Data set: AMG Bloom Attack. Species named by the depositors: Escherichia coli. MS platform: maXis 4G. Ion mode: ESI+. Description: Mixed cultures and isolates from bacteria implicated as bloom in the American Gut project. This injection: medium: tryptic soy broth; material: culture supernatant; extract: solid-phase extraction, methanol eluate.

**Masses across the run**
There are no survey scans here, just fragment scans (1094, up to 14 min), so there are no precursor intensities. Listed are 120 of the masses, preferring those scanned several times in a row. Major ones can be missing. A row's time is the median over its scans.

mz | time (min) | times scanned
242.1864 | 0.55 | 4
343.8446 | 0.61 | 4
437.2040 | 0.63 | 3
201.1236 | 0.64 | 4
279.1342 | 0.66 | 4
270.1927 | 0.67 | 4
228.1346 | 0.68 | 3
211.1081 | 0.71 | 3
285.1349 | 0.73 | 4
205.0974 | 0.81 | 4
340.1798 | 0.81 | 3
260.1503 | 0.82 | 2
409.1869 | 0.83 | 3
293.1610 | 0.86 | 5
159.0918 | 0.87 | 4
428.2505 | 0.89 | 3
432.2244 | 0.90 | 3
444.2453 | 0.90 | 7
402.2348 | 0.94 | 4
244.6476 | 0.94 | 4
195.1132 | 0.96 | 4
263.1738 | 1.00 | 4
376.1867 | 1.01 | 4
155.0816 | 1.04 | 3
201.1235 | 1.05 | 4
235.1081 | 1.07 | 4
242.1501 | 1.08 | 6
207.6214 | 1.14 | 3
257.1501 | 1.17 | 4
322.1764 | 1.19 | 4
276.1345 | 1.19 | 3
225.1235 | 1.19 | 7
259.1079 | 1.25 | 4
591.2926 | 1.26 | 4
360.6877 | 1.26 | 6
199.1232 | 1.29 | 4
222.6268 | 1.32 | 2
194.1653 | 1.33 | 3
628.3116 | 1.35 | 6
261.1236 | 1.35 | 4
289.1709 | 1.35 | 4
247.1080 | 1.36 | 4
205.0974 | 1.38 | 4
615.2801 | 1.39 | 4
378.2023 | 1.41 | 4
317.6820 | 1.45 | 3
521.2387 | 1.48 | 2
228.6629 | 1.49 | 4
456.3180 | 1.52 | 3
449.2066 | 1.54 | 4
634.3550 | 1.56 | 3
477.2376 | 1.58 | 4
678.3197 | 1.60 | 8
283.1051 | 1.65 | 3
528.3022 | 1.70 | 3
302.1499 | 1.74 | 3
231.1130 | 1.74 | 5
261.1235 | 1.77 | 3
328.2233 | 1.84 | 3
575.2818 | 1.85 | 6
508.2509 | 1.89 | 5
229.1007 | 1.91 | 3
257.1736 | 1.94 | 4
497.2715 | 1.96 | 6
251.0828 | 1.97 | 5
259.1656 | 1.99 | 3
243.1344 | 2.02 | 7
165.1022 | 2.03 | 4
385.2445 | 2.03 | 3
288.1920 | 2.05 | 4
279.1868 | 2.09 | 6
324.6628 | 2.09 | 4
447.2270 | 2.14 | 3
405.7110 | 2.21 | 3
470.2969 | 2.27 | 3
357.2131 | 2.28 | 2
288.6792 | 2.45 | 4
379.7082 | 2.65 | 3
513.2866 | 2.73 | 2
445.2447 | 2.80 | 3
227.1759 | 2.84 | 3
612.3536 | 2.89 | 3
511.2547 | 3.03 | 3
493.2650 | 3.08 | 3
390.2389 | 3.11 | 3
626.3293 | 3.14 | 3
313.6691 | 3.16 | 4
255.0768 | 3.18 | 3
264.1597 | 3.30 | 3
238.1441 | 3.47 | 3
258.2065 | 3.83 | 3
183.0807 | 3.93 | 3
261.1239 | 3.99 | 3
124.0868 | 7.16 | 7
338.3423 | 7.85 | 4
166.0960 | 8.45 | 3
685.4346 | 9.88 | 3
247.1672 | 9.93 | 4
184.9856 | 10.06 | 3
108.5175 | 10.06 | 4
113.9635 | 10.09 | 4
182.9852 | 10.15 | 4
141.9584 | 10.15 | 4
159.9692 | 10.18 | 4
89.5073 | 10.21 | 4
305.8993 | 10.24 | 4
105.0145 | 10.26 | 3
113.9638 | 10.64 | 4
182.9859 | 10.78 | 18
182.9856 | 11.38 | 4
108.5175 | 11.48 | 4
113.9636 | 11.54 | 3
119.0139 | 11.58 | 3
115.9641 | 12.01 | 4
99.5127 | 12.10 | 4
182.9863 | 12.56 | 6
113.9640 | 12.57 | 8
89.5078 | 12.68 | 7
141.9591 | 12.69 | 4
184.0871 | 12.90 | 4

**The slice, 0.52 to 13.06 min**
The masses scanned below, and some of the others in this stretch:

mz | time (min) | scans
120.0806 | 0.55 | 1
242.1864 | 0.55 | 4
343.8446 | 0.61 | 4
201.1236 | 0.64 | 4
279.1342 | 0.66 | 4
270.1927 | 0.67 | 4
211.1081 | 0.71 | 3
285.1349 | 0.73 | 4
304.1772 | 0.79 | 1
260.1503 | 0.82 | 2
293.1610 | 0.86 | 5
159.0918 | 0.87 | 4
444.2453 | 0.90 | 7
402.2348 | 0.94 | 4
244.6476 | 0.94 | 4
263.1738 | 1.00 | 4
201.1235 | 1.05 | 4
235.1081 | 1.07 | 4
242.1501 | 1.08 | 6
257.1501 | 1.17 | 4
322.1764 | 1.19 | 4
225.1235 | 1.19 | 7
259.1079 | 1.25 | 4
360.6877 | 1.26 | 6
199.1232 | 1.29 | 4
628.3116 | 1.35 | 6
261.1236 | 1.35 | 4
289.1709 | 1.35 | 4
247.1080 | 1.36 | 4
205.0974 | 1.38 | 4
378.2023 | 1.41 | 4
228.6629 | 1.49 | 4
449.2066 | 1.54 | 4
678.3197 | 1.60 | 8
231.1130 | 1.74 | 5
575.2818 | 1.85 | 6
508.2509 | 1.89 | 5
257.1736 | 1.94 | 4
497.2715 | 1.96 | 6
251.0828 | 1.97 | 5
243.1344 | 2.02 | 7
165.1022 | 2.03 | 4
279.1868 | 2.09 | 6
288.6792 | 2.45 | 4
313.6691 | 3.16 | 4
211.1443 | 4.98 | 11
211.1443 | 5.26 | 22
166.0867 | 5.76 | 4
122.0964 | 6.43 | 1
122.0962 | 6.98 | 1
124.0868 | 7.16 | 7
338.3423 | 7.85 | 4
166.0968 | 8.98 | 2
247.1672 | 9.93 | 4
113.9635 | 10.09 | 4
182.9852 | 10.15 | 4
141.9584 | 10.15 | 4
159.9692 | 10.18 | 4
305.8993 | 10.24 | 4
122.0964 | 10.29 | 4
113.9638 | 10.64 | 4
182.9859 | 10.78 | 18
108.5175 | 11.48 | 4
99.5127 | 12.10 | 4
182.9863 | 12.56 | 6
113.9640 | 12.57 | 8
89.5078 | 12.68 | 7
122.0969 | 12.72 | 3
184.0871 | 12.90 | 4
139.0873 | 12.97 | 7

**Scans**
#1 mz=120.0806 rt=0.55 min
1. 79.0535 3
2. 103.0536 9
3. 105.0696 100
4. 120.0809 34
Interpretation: Ion formula C8H10N+; adduct and structure open. May be an in-source fragment.

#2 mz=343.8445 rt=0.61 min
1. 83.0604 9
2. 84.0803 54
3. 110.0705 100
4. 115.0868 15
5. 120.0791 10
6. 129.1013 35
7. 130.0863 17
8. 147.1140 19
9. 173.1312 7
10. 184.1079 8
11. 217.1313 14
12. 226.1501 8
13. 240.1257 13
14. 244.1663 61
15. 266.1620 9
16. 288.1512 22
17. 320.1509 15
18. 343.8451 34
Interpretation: Small ions: 115.0868 C5H11N2O+, 84.0803 C5H10N+, 83.0604 C4H7N2+. Often a marker: 84.0803 (lysine or pipecolate immonium); isomers are possible. Formula: undetermined. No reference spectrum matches.

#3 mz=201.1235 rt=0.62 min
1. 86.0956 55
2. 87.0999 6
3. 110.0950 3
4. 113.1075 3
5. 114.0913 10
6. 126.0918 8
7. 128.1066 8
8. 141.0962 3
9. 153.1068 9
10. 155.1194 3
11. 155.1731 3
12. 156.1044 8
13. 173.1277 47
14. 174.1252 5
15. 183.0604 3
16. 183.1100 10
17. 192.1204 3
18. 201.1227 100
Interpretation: Ion C9H17N2O3+, likely [M+H]+ of C9H16N2O3; structure open. This scan alone may not settle the call. (p = 0.75).
Assigned peaks:
  m/z 201.1227 precursor
  m/z 173.1277 C8H17N2O2+ (CO lost)
  m/z 128.1066 C7H14NO+ (C2H3NO2 lost)
  m/z 126.0918 C7H12NO+ (C2H5NO2 lost)
  m/z 114.0913 C6H12NO+ (C3H5NO2 lost)
  m/z 113.1075 C6H13N2+ (C3H4O3 lost)
  m/z 110.0950 C7H12N+ (C2H5NO3 lost)
  m/z 86.0956 C5H12N+ (C4H5NO3 lost)
Candidates, with the chance of each:
  Serylleucine, CC(C)CC(NC(=O)C(N)CO)C(=O)O as [M+H-H2O]+ 0.19
  CC(C)CC1N=C(O)C(CO)N=C1O as [M+H]+ 0.14
  none of these 0.67

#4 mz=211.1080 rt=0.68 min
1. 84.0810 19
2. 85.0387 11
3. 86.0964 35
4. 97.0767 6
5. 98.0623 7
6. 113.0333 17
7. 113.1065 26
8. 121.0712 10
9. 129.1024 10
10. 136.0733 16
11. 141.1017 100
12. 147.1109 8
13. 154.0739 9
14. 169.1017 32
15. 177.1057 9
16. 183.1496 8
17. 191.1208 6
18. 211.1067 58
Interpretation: Ion formula C10H15N2O3+; adduct and structure open. (p = 0.97). Class: Carboxylic acids and derivatives. This scan alone may not settle the call.
Assigned peaks:
  m/z 211.1067 precursor
  m/z 141.1017 C7H13N2O+ (C3H2O2 lost)
  m/z 129.1024 C6H13N2O+ (C4H2O2 lost)
  m/z 113.1065 C6H13N2+ (C4H2O3 lost)
  m/z 113.0333 C4H5N2O2+ (C6H10O lost)
  m/z 97.0767 C5H9N2+ (C5H6O3 lost)
  m/z 86.0964 C5H12N+ (C5H3NO3 lost)
  m/z 85.0387 C3H5N2O+ (C7H10O2 lost)
  m/z 84.0810 C5H10N+ (C5H5NO3 lost)
Candidates for C10H14N2O3 [M+H]+, with the chance of each:
  1-acetyl-3-(2-methylpropylidene)piperazine-2,5-dione, CC(=O)N1CC(=O)NC(=CC(C)C)C1=O 0.11
  none of these 0.89

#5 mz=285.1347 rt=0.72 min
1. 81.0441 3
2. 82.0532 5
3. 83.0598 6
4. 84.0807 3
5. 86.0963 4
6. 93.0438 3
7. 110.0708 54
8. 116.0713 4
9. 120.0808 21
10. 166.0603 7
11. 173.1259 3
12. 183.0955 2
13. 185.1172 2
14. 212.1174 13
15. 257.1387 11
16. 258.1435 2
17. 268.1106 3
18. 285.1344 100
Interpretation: Tentatively CYCLO(-HIS-PHE), O=C1NC(Cc2cnc[nH]2)C(=O)NC1Cc1ccccc1 or a related isomer (C15H16N4O2, [M+H]+). (p = 0.69). Class: Carboxylic acids and derivatives.
Assigned peaks:
  m/z 285.1344 precursor
  m/z 257.1387 C14H17N4O+ (CO lost)
  m/z 212.1174 C13H14N3+ (C2H3NO2 lost)
  m/z 166.0603 C7H8N3O2+ (C8H9N lost)
  m/z 120.0808 C8H10N+ (C7H7N3O2 lost)
  m/z 116.0713 C5H10NO2+ (C10H7N3 lost)
  m/z 110.0708 C5H8N3+ (C10H9NO2 lost)
  m/z 93.0438 C5H5N2+ (C10H12N2O2 lost)
  m/z 86.0963 C5H12N+ (C10H5N3O2 lost)
  m/z 84.0807 C5H10N+
  m/z 83.0598 C4H7N2+
  m/z 81.0441 C4H5N2+

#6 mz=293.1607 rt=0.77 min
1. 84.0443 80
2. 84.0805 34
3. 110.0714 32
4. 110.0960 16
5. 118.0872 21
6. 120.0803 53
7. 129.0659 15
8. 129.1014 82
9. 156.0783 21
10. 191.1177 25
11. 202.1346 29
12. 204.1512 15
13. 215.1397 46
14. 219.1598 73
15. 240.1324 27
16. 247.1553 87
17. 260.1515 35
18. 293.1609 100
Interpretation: Tentative composition C14H21N4O3+. (p = 0.82).
Assigned peaks:
  m/z 293.1609 precursor
  m/z 247.1553 C13H19N4O+ (CH2O2 lost)
  m/z 240.1324 C11H18N3O3+ (C3H3N lost)
  m/z 219.1598 C12H19N4+ (C2H2O3 lost)
  m/z 215.1397 C10H19N2O3+ (C4H2N2 lost)
  m/z 204.1512 C12H18N3+ (C2H3NO3 lost)
  m/z 202.1346 C12H16N3+ (C2H5NO3 lost)
  m/z 191.1177 C11H15N2O+ (C3H6N2O2 lost)
  m/z 129.1014 C6H13N2O+ (C8H8N2O2 lost)
  m/z 129.0659 C5H9N2O2+ (C9H12N2O lost)
  m/z 120.0803 C8H10N+ (C6H11N3O3 lost)
  m/z 118.0872 C5H12NO2+ (C9H9N3O lost)
  m/z 110.0960 C7H12N+ (C7H9N3O3 lost)
  m/z 110.0714 C5H8N3+ (C9H13NO3 lost)
  m/z 84.0805 C5H10N+
  m/z 84.0443 C4H6NO+

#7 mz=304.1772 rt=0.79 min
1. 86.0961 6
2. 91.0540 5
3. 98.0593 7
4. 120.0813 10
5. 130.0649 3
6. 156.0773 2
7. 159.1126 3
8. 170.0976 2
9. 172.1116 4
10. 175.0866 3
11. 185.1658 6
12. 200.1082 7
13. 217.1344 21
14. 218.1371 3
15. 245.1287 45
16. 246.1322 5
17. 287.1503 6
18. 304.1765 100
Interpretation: Likely N=C(N)NCCCC1NC(=O)C(Cc2ccccc2)NC1=O or a close isomer (C15H21N5O2, [M+H]+). (p = 0.73). Class: Carboxylic acids and derivatives.
Assigned peaks:
  m/z 304.1765 precursor
  m/z 287.1503 C15H19N4O2+ (NH3 lost)
  m/z 245.1287 C14H17N2O2+ (CH5N3 lost)
  m/z 217.1344 C13H17N2O+ (C2H5N3O lost)
  m/z 200.1082 C13H14NO+ (C2H8N4O lost)
  m/z 175.0866 C10H11N2O+ (C5H11N3O lost)
  m/z 172.1116 C12H14N+ (C3H8N4O2 lost)
  m/z 170.0976 C12H12N+ (C3H10N4O2 lost)
  m/z 159.1126 C7H15N2O2+ (C8H7N3 lost)
  m/z 156.0773 C6H10N3O2+ (C9H12N2 lost)
  m/z 130.0649 C9H8N+ (C6H14N4O2 lost)
  m/z 120.0813 C8H10N+ (C7H12N4O2 lost)
  m/z 98.0593 C5H8NO+
  m/z 91.0540 C7H7+
  m/z 86.0961 C5H12N+

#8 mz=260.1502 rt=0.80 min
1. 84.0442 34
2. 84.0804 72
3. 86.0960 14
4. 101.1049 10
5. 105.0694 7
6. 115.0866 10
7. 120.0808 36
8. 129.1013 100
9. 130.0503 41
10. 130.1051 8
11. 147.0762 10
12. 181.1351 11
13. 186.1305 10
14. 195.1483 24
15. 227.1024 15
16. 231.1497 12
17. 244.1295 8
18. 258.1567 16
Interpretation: Tentative composition C12H22NO5+. This spectrum alone may not be enough to confirm it.

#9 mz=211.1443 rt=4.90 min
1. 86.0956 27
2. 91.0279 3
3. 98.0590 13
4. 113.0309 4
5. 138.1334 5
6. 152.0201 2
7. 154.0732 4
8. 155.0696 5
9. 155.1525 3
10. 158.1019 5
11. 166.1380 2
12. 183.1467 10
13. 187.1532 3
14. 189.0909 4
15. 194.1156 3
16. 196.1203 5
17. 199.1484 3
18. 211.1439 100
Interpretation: Ion formula C11H19N2O2+; adduct and structure open. (p = 0.91).
Assigned peaks:
  m/z 211.1439 precursor
  m/z 194.1156 C11H16NO2+ (NH3 lost)
  m/z 155.1525 C9H19N2+ (C2O2 lost)
  m/z 98.0590 C5H8NO+ (C6H11NO lost)
  m/z 91.0279 C5H3N2+
  m/z 86.0956 C5H12N+ (C6H7NO2 lost)

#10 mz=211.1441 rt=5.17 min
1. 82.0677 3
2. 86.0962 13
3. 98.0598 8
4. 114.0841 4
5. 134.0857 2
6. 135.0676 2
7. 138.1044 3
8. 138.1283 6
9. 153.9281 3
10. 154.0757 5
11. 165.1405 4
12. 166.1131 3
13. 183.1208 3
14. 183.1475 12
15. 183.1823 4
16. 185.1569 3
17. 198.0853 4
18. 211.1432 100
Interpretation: Ion formula C11H19N2O2+; adduct and structure open. (p = 0.96). Class: Carboxylic acids and derivatives.
Assigned peaks:
  m/z 211.1432 precursor
  m/z 183.1475 C10H19N2O+ (CO lost)
  m/z 138.1283 C9H16N+ (C2H3NO2 lost)
  m/z 98.0598 C5H8NO+ (C6H11NO lost)
  m/z 86.0962 C5H12N+ (C6H7NO2 lost)
Candidates for C11H18N2O2 [M+H]+, with the chance of each:
  Cyclo(proline-leucine), CC(C)CC1NC(=O)C2CCCN2C1=O 0.22
  CCCCC1NC(=O)C2CCCN2C1=O 0.03
  none of these 0.75

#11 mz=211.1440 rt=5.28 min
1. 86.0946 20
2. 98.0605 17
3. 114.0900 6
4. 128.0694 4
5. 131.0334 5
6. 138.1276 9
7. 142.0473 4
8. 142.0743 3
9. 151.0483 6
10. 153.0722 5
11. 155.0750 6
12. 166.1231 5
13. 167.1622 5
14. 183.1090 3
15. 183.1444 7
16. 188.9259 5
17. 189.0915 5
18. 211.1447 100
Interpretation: Ion formula C11H19N2O2+; adduct and structure open. (p = 0.96).
Assigned peaks:
  m/z 211.1447 precursor
  m/z 166.1231 C10H16NO+ (CH3NO lost)
  m/z 138.1276 C9H16N+ (C2H3NO2 lost)
  m/z 128.0694 C6H10NO2+ (C5H9N lost)
  m/z 114.0900 C6H12NO+ (C5H7NO lost)
  m/z 98.0605 C5H8NO+ (C6H11NO lost)
  m/z 86.0946 C5H12N+ (C6H7NO2 lost)
Candidates for C11H18N2O2 [M+H]+, with the chance of each:
  Cyclo(proline-leucine), CC(C)CC1NC(=O)C2CCCN2C1=O 0.08
  CCCCC1NC(=O)C2CCCN2C1=O 0.03
  none of these 0.89

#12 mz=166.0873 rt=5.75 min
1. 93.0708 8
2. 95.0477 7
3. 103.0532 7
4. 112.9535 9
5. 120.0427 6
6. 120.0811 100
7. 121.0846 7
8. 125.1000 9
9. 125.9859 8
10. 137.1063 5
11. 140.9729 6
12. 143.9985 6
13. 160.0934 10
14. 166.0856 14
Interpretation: Ion formula C9H12NO2+; adduct and structure open. (p = 0.99).
Assigned peaks:
  m/z 166.0856 precursor
  m/z 120.0811 C8H10N+ (CH2O2 lost)
  m/z 120.0427 C7H6NO+ (C2H6O lost)
  m/z 103.0532 C8H7+ (CH5NO2 lost)
  m/z 95.0477 C6H7O+ (C3H5NO lost)
  m/z 93.0708 C7H9+ (C2H3NO2 lost)
Candidates, with the chance of each:
  Cinnamic acid, O=C(O)C=Cc1ccccc1 as [M+NH4]+ 0.22
  Phenylalanine, NC(Cc1ccccc1)C(=O)O as [M+H]+ 0.04
  none of these 0.74

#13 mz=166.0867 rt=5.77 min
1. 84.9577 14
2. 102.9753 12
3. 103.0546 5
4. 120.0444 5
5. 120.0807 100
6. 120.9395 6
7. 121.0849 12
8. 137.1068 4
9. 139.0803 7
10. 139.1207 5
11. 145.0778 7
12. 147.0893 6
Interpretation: Ion C9H12NO2+, likely [M+H]+ of C9H11NO2; structure open. (p = 0.96).
Assigned peaks:
  m/z 120.0807 C8H10N+ (CH2O2 lost)
  m/z 120.0444 C7H6NO+ (C2H6O lost)
  m/z 103.0546 C8H7+ (CH5NO2 lost)
Candidates for C9H11NO2 [M+H]+, with the chance of each:
  Phenylalanine, NC(Cc1ccccc1)C(=O)O 0.21
  Atrolactamide, CC(O)(C(N)=O)c1ccccc1 0.04
  none of these 0.75

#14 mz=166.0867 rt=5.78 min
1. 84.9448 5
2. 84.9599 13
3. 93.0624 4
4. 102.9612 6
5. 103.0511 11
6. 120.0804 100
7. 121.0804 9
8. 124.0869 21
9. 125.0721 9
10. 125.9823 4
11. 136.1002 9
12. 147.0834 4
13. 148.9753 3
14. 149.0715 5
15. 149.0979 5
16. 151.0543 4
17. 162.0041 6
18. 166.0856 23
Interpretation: Ion C9H12NO2+, likely [M+H]+ of C9H11NO2; structure open. (p = 0.95).
Assigned peaks:
  m/z 166.0856 precursor
  m/z 120.0804 C8H10N+ (CH2O2 lost)
Candidates, with the chance of each:
  Cinnamic acid, O=C(O)C=Cc1ccccc1 as [M+NH4]+ 0.16
  Phenylalanine, NC(Cc1ccccc1)C(=O)O as [M+H]+ 0.06
  none of these 0.78

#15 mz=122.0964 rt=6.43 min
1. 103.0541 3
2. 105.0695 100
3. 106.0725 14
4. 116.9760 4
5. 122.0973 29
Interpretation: Ion formula C8H12N+; adduct and structure open. (p = 1.00). Class: Benzene and substituted derivatives.
Assigned peaks:
  m/z 122.0973 precursor
  m/z 105.0695 C8H9+ (NH3 lost)

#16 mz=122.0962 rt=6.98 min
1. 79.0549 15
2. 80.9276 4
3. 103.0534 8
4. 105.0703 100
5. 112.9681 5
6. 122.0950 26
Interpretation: Ion formula C8H12N+; adduct and structure open. (p = 0.92).
Assigned peaks:
  m/z 122.0950 precursor
  m/z 105.0703 C8H9+ (NH3 lost)
  m/z 79.0549 C6H7+ (C2H5N lost)

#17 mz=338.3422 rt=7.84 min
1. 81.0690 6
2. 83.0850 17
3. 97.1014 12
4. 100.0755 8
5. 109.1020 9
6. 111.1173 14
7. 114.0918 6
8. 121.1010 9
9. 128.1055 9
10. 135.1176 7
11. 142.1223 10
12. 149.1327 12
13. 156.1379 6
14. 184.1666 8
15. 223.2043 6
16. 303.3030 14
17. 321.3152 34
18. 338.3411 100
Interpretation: C22H43NO, seen as [M+H]+: FA 22:1 amide. Compound class: fatty acid amide.
Assigned peaks:
  m/z 338.3411 precursor
  m/z 321.3152 C22H41O+ (NH3 lost)
  m/z 303.3030 C22H39+ (H2O + NH3 lost)
  m/z 156.1379 C9H18NO+ (C13H26 lost)
  m/z 149.1327 C11H17+
  m/z 142.1223 C8H16NO+ (C14H28 lost)
  m/z 135.1176 C10H15+
  m/z 128.1055 C7H14NO+
  m/z 121.1010 C9H13+
  m/z 114.0918 C6H12NO+
  m/z 111.1173 C8H15+
  m/z 109.1020 C8H13+
  m/z 100.0755 C5H10NO+
  m/z 97.1014 C7H13+
  m/z 83.0850 C6H11+
  m/z 81.0690 C6H9+

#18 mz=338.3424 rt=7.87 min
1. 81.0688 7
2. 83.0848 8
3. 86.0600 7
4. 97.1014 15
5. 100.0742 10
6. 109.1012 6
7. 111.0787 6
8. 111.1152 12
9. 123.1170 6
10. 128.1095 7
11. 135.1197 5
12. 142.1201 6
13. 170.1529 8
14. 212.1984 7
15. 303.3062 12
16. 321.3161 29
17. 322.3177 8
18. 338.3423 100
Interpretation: Ion C22H44NO+, likely [M+H]+ of C22H43NO; structure open. (p = 0.96). Class: Fatty Acyls.
Assigned peaks:
  m/z 338.3423 precursor
  m/z 321.3161 C22H41O+ (NH3 lost)
  m/z 303.3062 C22H39+ (H2O + NH3 lost)
  m/z 212.1984 C13H26NO+ (C9H18 lost)
  m/z 170.1529 C10H20NO+ (C12H24 lost)
  m/z 123.1170 C9H15+
  m/z 111.1152 C8H15+
  m/z 111.0787 C7H11O+
  m/z 109.1012 C8H13+
  m/z 100.0742 C5H10NO+
  m/z 97.1014 C7H13+
  m/z 86.0600 C4H8NO+
  m/z 83.0848 C6H11+
  m/z 81.0688 C6H9+

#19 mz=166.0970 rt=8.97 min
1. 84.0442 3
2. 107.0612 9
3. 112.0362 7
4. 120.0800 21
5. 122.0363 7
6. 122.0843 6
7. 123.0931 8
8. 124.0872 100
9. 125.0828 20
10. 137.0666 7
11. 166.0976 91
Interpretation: Ion C8H12N3O+, likely [M+H]+ of C8H11N3O; structure open. (p = 0.94).
Assigned peaks:
  m/z 166.0976 precursor
  m/z 124.0872 C6H10N3+ (C2H2O lost)
  m/z 123.0931 C7H11N2+ (HNCO lost)
  m/z 122.0363 C5H4N3O+ (C3H8 lost)
  m/z 107.0612 C6H7N2+ (C2H5NO lost)

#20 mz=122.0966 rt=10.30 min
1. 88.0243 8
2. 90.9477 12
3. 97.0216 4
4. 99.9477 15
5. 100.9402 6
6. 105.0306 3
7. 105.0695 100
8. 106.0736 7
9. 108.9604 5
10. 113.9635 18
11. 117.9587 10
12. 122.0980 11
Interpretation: Ion formula C8H12N+; adduct and structure open. (p = 0.98). Class: Benzene and substituted derivatives.
Assigned peaks:
  m/z 105.0695 C8H9+ (NH3 lost)

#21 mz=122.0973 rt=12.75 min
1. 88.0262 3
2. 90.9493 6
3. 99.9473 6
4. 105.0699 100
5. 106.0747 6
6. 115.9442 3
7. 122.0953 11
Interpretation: Ion formula C8H12N+; adduct and structure open. (p = 0.96). Class: Benzene and substituted derivatives. This scan alone may not settle the call.
Assigned peaks:
  m/z 122.0953 precursor
  m/z 105.0699 C8H9+ (NH3 lost)

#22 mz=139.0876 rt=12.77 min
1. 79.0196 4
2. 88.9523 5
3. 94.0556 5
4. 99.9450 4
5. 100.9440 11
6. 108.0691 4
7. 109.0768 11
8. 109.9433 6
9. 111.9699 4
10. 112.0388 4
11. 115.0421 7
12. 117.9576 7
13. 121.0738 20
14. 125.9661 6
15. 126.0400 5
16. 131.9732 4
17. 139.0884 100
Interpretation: Mass differences fit CH2O to 109.0768. Small ions: 109.0768 C6H9N2+. Formula: undetermined. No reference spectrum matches.

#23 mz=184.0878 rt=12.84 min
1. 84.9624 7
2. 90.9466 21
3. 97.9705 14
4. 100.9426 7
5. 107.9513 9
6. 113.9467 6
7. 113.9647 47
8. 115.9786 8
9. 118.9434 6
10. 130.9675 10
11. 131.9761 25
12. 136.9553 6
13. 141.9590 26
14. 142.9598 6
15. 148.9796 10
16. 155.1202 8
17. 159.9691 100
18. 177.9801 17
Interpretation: Likely inorganic or metal-containing ion. (p = 0.80)

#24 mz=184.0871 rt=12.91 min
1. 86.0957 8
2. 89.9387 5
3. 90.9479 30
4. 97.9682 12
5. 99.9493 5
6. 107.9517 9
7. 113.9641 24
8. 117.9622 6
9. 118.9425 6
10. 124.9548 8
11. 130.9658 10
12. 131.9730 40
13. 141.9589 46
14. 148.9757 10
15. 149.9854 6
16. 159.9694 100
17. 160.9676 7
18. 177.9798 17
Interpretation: Likely inorganic or metal-containing ion. (p = 0.80)

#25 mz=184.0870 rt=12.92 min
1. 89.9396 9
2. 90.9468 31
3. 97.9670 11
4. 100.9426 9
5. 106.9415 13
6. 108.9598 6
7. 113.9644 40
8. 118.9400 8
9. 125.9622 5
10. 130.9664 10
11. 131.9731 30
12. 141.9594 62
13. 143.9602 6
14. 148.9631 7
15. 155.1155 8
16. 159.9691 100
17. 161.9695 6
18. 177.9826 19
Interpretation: Likely inorganic or metal-containing ion. (p = 0.80)

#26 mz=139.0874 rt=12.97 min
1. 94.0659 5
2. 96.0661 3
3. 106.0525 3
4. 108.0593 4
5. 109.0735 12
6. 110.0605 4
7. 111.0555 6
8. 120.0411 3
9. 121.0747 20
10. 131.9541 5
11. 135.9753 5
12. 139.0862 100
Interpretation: Ion C7H11N2O+, likely [M+H]+ of C7H10N2O; structure open. (p = 0.73).
Assigned peaks:
  m/z 139.0862 precursor
  m/z 121.0747 C7H9N2+ (H2O lost)
  m/z 111.0555 C5H7N2O+ (C2H4 lost)
  m/z 110.0605 C6H8NO+ (CH3N lost)
  m/z 94.0659 C6H8N+ (CH3NO lost)
Candidates for C7H10N2O [M+H]+, with the chance of each:
  (5-ethenyl-1-methylimidazol-2-yl)methanol, C=Cc1cnc(CO)n1C 0.09
  [2-(methylamino)-3-pyridinyl]methanol, CNc1ncccc1CO 0.03
  [1-(1H-pyrazol-4-yl)cyclopropyl]methanol, OCC1(c2cn[nH]c2)CC1 0.03
  none of these 0.85

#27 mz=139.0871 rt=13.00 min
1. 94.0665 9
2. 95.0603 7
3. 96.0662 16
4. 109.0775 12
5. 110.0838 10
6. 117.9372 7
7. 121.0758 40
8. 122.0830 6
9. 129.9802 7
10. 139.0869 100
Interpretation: Ion C7H11N2O+, likely [M+H]+ of C7H10N2O; structure open. (p = 0.89).
Assigned peaks:
  m/z 139.0869 precursor
  m/z 121.0758 C7H9N2+ (H2O lost)
  m/z 95.0603 C5H7N2+ (C2H4O lost)
  m/z 94.0665 C6H8N+ (CH3NO lost)
Candidates for C7H10N2O [M+H]+, with the chance of each:
  2-(3-methylpyrazin-2-yl)ethanol, Cc1nccnc1CCO 0.15
  2-(6-methylpyrazin-2-yl)ethanol, Cc1cncc(CCO)n1 0.15
  2-(5-methylpyrazin-2-yl)ethanol, Cc1cnc(CCO)cn1 0.05
  3-(2-methyl-1H-imidazol-5-yl)prop-2-en-1-ol, Cc1ncc(C=CCO)[nH]1 0.03
  none of these 0.62

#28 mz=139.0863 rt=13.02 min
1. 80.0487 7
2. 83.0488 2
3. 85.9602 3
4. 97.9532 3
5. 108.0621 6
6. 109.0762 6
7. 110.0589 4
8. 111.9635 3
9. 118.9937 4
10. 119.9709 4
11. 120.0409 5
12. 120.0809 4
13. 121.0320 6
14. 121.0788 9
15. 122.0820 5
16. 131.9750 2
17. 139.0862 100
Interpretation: Tentative composition C7H11N2O+.

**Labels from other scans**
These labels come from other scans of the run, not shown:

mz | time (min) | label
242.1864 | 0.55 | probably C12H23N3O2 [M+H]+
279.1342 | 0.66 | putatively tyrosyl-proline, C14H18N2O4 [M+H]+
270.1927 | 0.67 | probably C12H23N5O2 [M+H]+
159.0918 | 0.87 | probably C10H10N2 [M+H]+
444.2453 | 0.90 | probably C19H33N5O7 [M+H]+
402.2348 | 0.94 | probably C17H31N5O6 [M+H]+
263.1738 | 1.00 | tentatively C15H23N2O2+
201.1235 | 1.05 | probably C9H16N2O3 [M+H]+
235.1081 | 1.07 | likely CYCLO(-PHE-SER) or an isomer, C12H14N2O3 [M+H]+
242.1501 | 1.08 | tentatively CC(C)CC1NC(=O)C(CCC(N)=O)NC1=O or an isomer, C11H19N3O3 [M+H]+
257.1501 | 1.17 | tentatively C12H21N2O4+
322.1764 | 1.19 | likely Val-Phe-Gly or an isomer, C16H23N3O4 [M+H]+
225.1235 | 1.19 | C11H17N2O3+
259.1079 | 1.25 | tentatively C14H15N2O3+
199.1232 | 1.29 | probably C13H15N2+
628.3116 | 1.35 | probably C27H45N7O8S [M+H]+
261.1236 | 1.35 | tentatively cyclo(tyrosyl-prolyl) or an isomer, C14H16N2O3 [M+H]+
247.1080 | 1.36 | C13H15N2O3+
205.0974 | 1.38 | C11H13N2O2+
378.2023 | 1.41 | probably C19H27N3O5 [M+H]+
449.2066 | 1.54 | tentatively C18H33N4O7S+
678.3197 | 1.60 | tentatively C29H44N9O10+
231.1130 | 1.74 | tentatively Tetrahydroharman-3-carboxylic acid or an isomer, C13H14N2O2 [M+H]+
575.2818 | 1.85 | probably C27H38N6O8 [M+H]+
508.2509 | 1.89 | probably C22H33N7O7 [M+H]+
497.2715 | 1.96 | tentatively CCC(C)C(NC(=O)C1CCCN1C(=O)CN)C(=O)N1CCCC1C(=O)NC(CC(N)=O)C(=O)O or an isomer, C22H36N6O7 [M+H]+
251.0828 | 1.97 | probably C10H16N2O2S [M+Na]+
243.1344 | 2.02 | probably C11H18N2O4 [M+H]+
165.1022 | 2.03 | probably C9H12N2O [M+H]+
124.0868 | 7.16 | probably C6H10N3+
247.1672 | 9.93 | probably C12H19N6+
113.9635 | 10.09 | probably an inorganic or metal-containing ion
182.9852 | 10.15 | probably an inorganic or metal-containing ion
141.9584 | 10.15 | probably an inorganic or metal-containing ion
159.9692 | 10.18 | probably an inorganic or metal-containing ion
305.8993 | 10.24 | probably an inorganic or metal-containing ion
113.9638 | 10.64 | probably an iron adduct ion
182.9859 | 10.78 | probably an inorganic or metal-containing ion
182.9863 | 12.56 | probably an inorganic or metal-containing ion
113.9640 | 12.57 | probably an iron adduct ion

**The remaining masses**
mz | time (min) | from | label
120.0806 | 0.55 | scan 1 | probably C8H10N+
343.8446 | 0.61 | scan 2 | unknown
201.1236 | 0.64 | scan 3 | probably C9H16N2O3 [M+H]+
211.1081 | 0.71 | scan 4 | probably C10H15N2O3+
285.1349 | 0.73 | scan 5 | tentatively CYCLO(-HIS-PHE) or an isomer, C15H16N4O2 [M+H]+
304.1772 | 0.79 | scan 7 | likely N=C(N)NCCCC1NC(=O)C(Cc2ccccc2)NC1=O or an isomer, C15H21N5O2 [M+H]+
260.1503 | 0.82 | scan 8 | tentatively C12H22NO5+
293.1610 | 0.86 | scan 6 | tentatively C14H21N4O3+
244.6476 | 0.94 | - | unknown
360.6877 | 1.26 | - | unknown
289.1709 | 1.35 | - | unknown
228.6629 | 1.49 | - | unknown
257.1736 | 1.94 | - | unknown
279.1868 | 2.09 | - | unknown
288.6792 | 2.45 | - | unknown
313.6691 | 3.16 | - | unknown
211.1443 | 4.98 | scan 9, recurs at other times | C11H19N2O2+ (perhaps background, or a peak's tail)
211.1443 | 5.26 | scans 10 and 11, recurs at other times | C11H19N2O2+ (perhaps background, or a peak's tail)
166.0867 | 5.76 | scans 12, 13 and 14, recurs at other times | probably C9H11NO2 [M+H]+ (perhaps background, or a peak's tail)
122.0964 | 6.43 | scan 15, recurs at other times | C8H12N+ (perhaps background, or a peak's tail)
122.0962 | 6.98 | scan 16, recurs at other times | C8H12N+ (perhaps background, or a peak's tail)
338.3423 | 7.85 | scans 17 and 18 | putatively FA 22:1 amide, C22H43NO [M+H]+, usually a lab contaminant
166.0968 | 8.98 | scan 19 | probably C8H11N3O [M+H]+
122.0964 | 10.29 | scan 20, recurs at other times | C8H12N+ (perhaps background, or a peak's tail)
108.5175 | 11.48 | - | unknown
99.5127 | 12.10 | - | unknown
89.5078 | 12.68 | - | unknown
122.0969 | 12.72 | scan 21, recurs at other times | probably C8H12N+ (perhaps background, or a peak's tail)
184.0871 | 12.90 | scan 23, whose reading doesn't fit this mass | unknown
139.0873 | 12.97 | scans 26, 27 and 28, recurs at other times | probably C7H10N2O [M+H]+ (perhaps background, or a peak's tail)